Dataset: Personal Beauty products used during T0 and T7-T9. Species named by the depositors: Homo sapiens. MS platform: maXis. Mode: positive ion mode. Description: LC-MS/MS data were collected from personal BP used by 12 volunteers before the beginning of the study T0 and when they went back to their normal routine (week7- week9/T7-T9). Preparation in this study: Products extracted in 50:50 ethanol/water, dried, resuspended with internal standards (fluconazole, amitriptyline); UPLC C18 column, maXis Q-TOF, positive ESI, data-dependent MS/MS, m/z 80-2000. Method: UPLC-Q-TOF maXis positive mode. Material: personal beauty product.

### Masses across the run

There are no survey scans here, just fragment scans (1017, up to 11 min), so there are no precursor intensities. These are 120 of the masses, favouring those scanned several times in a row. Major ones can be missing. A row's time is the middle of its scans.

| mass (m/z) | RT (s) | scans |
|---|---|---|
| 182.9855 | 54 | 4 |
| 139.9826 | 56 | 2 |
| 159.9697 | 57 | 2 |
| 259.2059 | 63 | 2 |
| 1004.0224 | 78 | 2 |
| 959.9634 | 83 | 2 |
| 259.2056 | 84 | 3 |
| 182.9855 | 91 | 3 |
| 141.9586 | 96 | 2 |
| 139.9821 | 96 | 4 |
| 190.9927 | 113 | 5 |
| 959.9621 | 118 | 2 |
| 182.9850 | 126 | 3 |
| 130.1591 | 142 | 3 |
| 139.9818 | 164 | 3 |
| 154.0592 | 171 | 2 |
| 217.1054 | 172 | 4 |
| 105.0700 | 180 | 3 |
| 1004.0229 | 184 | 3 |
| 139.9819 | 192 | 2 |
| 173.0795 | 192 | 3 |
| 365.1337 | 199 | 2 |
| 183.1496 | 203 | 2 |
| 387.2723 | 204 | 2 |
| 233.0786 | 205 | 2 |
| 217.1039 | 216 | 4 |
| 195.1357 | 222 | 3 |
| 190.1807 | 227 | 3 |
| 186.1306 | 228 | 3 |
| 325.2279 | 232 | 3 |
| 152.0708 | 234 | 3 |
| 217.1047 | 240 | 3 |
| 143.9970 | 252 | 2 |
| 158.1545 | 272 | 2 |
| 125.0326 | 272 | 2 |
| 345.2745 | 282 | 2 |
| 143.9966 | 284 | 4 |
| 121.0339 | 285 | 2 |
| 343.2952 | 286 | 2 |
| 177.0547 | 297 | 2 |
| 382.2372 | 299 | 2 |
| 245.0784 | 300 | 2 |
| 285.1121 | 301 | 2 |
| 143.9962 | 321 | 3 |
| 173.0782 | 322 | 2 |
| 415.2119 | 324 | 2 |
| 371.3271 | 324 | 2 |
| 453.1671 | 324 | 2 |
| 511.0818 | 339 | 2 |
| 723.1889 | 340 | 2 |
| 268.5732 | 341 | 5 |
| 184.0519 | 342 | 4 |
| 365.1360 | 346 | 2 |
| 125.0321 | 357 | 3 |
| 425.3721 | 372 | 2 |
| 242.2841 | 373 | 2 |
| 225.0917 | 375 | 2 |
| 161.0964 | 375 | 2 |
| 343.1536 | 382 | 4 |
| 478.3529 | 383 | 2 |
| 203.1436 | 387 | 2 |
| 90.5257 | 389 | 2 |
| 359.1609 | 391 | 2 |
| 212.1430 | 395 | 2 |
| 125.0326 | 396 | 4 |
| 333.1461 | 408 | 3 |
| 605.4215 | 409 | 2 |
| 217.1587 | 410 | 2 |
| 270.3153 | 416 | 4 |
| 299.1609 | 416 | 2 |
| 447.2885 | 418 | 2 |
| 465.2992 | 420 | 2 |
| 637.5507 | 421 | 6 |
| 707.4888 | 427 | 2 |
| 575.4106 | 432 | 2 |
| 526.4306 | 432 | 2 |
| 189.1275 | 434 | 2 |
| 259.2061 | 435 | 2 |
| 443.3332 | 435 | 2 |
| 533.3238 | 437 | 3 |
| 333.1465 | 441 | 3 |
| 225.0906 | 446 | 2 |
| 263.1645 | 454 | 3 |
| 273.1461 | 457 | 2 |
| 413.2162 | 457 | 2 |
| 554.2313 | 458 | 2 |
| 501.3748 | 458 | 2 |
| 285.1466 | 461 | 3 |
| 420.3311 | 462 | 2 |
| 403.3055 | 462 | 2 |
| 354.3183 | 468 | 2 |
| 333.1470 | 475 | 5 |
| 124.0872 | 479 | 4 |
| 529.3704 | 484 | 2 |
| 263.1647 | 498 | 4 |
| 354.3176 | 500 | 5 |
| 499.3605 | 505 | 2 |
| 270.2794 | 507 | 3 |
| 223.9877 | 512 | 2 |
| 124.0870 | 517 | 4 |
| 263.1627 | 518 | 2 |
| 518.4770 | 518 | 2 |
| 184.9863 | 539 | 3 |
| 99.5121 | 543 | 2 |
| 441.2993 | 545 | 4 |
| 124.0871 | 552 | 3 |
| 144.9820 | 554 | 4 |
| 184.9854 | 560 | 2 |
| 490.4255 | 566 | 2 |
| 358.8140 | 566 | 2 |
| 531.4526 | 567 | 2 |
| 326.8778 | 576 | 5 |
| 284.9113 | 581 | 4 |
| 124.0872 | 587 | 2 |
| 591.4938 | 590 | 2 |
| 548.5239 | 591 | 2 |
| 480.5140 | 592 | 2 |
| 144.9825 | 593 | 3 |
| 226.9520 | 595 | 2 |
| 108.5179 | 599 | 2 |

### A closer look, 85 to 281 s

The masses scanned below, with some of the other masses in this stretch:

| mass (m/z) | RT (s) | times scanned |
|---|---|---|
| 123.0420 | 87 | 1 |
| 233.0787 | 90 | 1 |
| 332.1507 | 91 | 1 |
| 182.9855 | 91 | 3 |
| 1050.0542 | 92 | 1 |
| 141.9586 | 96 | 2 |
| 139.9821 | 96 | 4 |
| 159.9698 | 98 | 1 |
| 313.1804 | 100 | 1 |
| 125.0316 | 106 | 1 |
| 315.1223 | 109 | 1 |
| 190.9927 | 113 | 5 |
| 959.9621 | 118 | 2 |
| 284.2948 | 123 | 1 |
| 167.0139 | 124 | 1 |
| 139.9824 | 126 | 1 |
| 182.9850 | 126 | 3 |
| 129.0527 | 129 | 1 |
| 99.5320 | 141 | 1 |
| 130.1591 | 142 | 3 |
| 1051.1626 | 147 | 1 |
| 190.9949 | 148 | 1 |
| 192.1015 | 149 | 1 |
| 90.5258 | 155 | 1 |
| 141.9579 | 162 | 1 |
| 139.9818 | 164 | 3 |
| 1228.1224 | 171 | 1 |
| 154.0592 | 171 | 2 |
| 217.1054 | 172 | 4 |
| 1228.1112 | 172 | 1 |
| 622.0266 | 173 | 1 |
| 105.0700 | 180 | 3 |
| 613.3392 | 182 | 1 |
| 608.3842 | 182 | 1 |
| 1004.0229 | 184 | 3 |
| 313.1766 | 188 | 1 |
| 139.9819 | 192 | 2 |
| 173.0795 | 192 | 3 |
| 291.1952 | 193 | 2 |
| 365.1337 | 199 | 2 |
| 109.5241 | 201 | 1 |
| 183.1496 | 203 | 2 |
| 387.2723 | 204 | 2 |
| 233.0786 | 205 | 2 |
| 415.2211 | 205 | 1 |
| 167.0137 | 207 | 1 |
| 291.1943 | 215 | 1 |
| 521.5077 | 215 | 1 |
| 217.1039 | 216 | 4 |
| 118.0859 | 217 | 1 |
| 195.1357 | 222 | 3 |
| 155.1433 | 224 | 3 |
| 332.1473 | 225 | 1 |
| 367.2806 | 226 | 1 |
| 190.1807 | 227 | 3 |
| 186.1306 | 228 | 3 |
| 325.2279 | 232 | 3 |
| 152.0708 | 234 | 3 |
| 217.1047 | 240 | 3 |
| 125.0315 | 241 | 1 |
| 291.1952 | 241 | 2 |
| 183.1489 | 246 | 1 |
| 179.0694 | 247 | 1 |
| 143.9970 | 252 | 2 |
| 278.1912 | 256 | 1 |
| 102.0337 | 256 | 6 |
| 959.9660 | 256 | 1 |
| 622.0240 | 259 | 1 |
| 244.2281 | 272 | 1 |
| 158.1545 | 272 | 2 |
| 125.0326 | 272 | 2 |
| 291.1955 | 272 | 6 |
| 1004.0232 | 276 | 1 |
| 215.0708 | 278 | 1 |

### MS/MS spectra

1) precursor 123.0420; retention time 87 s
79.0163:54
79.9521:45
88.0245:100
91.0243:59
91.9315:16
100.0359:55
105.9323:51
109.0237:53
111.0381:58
Ion formula probably C5H8NaO2+. Another ion of the same compound would help confirm this. Much of the strong signal is not assigned to this ion.

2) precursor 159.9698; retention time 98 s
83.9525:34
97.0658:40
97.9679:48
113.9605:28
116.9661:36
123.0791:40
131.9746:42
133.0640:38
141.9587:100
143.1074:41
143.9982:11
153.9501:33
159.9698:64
Ion formula probably C4H2NO4S+. The call may need more than this one scan.

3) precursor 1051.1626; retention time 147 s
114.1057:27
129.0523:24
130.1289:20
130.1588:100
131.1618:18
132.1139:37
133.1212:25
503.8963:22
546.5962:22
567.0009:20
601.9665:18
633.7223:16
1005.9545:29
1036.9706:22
Not annotated.

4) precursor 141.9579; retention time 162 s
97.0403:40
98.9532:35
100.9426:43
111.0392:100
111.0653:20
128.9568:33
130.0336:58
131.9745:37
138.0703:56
No annotation.

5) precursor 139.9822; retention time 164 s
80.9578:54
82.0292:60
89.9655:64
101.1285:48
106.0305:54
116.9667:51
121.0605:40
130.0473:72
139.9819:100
Reads as inorganic or metal-containing ion. A better scan would help confirm this. Estimated probability 0.73.

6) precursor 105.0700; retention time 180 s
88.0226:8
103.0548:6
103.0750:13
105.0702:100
The ion is C8H9+. A better scan would help confirm this.

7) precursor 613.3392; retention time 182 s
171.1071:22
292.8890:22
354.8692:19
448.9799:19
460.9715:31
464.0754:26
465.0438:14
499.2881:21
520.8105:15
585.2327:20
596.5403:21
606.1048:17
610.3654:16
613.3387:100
Ion formula probably C26H54NaO14+. Another ion of the same compound would help confirm this. Much of the strong signal is not assigned to this ion.

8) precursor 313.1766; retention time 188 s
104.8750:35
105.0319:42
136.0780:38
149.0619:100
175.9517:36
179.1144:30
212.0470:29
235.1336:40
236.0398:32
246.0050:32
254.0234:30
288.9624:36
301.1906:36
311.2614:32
Ion formula probably C18H26NaO3+. Another ion of the same compound would help confirm this. Much of the strong signal is not assigned to this ion.

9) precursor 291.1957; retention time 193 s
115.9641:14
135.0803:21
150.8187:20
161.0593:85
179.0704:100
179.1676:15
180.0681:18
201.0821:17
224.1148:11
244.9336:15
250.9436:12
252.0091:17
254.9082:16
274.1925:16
Octinoxate, CCCCC(CC)COC(=O)C=Cc1ccc(OC)cc1 or a close isomer (C18H26O3, [M+H]+). Estimated probability 0.95. Likely class: Cinnamic acids and derivatives.
Candidates for C18H26O3 [M+H]+, with the chance of each:
44% Octinoxate, CCCCC(CC)COC(=O)C=Cc1ccc(OC)cc1
5% octyl 3-(4-methoxyphenyl)prop-2-enoate, CCCCCCCCOC(=O)C=Cc1ccc(OC)cc1
51% other
Assigned peaks:
135.0803 C9H11O+
161.0593 C10H9O2+
179.0704 C10H11O3+

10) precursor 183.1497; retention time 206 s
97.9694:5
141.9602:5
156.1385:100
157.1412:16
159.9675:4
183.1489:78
Likely formula C10H18N2O ([M+H]+, ion C10H19N2O+). A better scan would help confirm this. Estimated probability 0.86.
Assigned peaks:
156.1385 C9H18NO+ (HCN lost)
183.1489 C10H19N2O+ (precursor)

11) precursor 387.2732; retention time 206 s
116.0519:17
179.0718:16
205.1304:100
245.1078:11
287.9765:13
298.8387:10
Appears at about the same time as scan 10, and together they fit one molecule, C10H18N2O, as [M+H]+ there and [2M+Na]+ here. The ion is then C20H36N4NaO2+.
Assigned peaks:
205.1304 C10H18N2NaO+

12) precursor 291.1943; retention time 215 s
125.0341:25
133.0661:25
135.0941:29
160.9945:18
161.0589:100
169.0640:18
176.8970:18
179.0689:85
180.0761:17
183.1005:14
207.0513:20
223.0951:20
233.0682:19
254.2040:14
Likely formula C18H26O3 ([M+H]+, ion C18H27O3+).

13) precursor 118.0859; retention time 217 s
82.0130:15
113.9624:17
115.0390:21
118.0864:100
Ion formula probably C5H12NO2+. A better scan would help confirm this.

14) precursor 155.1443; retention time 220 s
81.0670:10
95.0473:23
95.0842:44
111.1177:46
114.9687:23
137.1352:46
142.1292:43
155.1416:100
Likely formula C10H18O ([M+H]+, ion C10H19O+).

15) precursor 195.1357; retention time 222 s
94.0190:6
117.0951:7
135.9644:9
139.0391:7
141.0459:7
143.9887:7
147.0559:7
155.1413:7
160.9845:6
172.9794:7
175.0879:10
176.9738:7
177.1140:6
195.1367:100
The ion is C10H20NaO2+. Another ion of the same compound would help confirm this.

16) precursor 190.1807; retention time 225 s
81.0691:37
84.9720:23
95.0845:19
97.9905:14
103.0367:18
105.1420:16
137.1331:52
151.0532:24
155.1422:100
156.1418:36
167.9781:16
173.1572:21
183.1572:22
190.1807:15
Ion formula probably C10H24NO2+. Estimated probability 0.84.
Assigned peaks:
81.0691 C6H9+
95.0845 C7H11+
137.1331 C10H17+ (2 H2O + NH3 lost)
155.1422 C10H19O+ (H2O + NH3 lost)
190.1807 C10H24NO2+ (precursor)

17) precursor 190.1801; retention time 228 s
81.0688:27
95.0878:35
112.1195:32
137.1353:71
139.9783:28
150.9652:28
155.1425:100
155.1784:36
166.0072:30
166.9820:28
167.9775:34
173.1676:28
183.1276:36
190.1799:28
Ion formula probably C10H24NO2+. Much of the strong signal is not assigned to this ion.

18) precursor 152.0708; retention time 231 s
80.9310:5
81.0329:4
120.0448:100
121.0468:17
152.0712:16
The ion is C8H10NO2+. Estimated probability 1.00.
Assigned peaks:
81.0329 C5H5O+ (C3H5NO lost)
120.0448 C7H6NO+ (CH4O lost)
152.0712 C8H10NO2+ (precursor)

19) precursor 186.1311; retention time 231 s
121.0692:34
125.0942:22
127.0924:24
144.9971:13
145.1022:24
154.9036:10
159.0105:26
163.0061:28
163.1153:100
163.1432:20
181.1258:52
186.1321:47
No annotation.

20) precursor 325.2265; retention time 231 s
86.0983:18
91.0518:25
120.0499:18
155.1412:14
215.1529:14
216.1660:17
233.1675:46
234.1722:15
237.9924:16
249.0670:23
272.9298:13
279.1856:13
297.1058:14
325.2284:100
Ion formula probably C21H29N2O+. Much of the strong signal is not assigned to this ion.

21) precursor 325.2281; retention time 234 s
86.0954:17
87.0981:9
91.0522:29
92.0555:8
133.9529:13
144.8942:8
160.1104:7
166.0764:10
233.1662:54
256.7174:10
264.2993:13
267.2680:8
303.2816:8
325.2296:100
The ion is C21H29N2O+.

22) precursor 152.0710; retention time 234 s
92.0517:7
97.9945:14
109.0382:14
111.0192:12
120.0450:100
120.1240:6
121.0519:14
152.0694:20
The ion is C8H10NO2+. A better scan would help confirm this. Estimated probability 0.98.
Assigned peaks:
120.0450 C7H6NO+ (CH4O lost)
152.0694 C8H10NO2+ (precursor)

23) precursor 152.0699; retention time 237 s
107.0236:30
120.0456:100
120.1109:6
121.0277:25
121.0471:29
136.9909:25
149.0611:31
Likely formula C8H9NO2 ([M+H]+, ion C8H10NO2+). Estimated probability 0.82.
Candidates for C8H9NO2 [M+H]+, with the chance of each:
29% Methyl anthranilate, COC(=O)c1ccccc1N
71% other
Assigned peaks:
120.0456 C7H6NO+ (CH4O lost)
121.0277 C7H5O2+ (CH5N lost)

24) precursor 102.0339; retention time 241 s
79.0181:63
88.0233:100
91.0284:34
Ion formula probably C7H4N+. Another ion of the same compound would help confirm this. Much of the strong signal is not assigned to this ion.

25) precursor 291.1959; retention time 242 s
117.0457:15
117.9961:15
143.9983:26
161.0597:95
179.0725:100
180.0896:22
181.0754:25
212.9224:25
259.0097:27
Tentatively Octinoxate, CCCCC(CC)COC(=O)C=Cc1ccc(OC)cc1 (C18H26O3, [M+H]+). Much of the strong signal is not assigned to this ion.

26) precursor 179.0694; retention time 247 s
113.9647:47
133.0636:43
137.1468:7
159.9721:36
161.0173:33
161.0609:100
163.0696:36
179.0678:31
Likely formula C10H10O3 ([M+H]+, ion C10H11O3+).

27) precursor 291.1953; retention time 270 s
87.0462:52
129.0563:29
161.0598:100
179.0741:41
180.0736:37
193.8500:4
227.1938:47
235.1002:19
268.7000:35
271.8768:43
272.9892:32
[M+H]+ of C18H26O3; a weak lead is Octinoxate, CCCCC(CC)COC(=O)C=Cc1ccc(OC)cc1 or something close to it. Much of the strong signal is not assigned to this ion.

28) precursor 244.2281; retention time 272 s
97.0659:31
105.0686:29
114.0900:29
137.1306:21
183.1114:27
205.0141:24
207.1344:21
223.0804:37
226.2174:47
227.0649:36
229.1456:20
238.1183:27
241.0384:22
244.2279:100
Ion formula probably C14H30NO2+. Much of the strong signal is not assigned to this ion.

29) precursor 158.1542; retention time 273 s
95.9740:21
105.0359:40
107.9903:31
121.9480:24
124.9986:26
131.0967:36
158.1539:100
Ion formula probably C9H20NO+. Much of the strong signal is not assigned to this ion.

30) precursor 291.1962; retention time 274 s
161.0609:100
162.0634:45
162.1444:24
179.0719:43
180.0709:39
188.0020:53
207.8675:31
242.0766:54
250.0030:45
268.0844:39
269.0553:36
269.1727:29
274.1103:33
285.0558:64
[M+H]+ of C18H26O3; a weak lead is Octinoxate, CCCCC(CC)COC(=O)C=Cc1ccc(OC)cc1 or something close to it. Much of the strong signal is not assigned to this ion.

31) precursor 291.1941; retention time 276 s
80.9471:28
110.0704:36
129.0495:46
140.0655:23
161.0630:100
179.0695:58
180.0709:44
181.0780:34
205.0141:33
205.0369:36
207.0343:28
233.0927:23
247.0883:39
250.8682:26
Ion formula probably C18H27O3+. Much of the strong signal is not assigned to this ion.

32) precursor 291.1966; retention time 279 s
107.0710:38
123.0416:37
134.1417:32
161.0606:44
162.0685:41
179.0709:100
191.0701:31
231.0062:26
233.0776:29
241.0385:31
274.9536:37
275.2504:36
[M+H]+ of C18H26O3; a weak lead is Octinoxate, CCCCC(CC)COC(=O)C=Cc1ccc(OC)cc1 or something close to it. Estimated probability 0.61.
Candidates for C18H26O3 [M+H]+, with the chance of each:
44% Octinoxate, CCCCC(CC)COC(=O)C=Cc1ccc(OC)cc1
9% octyl 3-(4-methoxyphenyl)prop-2-enoate, CCCCCCCCOC(=O)C=Cc1ccc(OC)cc1
5% octyl 2-methoxy-3-phenylprop-2-enoate, CCCCCCCCOC(=O)C(=Cc1ccccc1)OC
42% other
Assigned peaks:
107.0710 C4H11O3+
161.0606 C10H9O2+
179.0709 C10H11O3+
191.0701 C11H11O3+

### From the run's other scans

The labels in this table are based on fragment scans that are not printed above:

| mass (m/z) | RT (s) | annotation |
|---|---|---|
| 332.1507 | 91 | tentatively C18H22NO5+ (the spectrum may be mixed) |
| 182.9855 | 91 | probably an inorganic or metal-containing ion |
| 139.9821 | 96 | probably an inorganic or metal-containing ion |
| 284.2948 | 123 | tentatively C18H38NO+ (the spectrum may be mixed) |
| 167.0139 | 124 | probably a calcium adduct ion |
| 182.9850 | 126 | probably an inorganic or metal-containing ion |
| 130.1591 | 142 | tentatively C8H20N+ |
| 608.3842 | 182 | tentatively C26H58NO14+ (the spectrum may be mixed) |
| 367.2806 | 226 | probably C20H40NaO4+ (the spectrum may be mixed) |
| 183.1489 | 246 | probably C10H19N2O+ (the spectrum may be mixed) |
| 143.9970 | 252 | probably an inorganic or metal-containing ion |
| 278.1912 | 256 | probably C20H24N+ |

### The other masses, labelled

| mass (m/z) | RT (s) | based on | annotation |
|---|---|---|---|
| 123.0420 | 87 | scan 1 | tentatively C5H8NaO2+ (the spectrum may be mixed) |
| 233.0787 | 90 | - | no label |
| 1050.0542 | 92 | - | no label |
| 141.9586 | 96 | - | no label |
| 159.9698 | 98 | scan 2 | tentatively C4H2NO4S+ |
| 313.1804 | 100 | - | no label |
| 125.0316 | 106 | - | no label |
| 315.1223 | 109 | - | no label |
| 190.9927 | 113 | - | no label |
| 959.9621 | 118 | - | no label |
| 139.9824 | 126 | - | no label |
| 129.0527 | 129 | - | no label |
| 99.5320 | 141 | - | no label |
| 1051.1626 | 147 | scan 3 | no label |
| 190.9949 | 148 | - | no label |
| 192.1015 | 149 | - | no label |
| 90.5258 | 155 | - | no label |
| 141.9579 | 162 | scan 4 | no label |
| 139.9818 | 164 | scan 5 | probably an inorganic or metal-containing ion |
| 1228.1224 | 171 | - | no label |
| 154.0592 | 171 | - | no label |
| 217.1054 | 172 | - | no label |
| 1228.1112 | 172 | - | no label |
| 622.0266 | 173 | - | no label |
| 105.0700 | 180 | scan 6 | probably C8H9+ |
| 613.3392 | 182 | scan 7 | tentatively C26H54NaO14+ (the spectrum may be mixed) |
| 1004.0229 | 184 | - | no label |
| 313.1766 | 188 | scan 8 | tentatively C18H26NaO3+ (the spectrum may be mixed) |
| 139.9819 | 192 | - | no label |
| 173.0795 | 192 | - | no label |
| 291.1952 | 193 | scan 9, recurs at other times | Octinoxate or an isomer, C18H26O3 [M+H]+, usually a lab contaminant (perhaps background, or a peak's tail) |
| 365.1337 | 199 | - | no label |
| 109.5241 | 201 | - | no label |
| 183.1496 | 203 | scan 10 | probably C10H18N2O [M+H]+ |
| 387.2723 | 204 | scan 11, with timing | probably [2M+Na]+ of the molecule that gives 183.1496 (C10H18N2O) |
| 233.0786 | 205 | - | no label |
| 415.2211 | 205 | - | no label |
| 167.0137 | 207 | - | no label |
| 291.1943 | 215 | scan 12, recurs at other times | probably C18H26O3 [M+H]+ (perhaps background, or a peak's tail) |
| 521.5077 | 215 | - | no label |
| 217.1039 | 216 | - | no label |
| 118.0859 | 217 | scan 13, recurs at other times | tentatively C5H12NO2+ (perhaps background, or a peak's tail) |
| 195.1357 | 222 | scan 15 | probably C10H20NaO2+ |
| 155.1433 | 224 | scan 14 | probably C10H18O [M+H]+ |
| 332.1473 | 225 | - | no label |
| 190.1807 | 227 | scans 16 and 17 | tentatively C10H24NO2+ |
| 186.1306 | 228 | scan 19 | no label |
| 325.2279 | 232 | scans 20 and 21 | tentatively C21H29N2O+ (the spectrum may be mixed) |
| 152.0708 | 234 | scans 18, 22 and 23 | probably C8H9NO2 [M+H]+ |
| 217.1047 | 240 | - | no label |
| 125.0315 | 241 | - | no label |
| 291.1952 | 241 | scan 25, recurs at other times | tentatively Octinoxate, C18H26O3 [M+H]+ (the spectrum may be mixed), usually a lab contaminant (perhaps background, or a peak's tail) |
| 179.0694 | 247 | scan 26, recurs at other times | probably C10H10O3 [M+H]+ (perhaps background, or a peak's tail) |
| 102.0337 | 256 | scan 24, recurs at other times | tentatively C7H4N+ (the spectrum may be mixed) (perhaps background, or a peak's tail) |
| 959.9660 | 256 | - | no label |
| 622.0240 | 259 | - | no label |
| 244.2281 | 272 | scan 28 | tentatively C14H30NO2+ (the spectrum may be mixed) |
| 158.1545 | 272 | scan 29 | tentatively C9H20NO+ (the spectrum may be mixed) |
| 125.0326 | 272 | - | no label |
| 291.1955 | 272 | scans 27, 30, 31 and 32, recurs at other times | tentatively Octinoxate or an isomer, C18H26O3 [M+H]+ (the spectrum may be mixed), usually a lab contaminant (perhaps background, or a peak's tail) |
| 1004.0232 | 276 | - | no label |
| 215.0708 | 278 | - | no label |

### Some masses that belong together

- At 203 s, 2 masses probably come from one molecule, C10H18N2O: 183.1496 [M+H]+ and 387.2723 [2M+Na]+.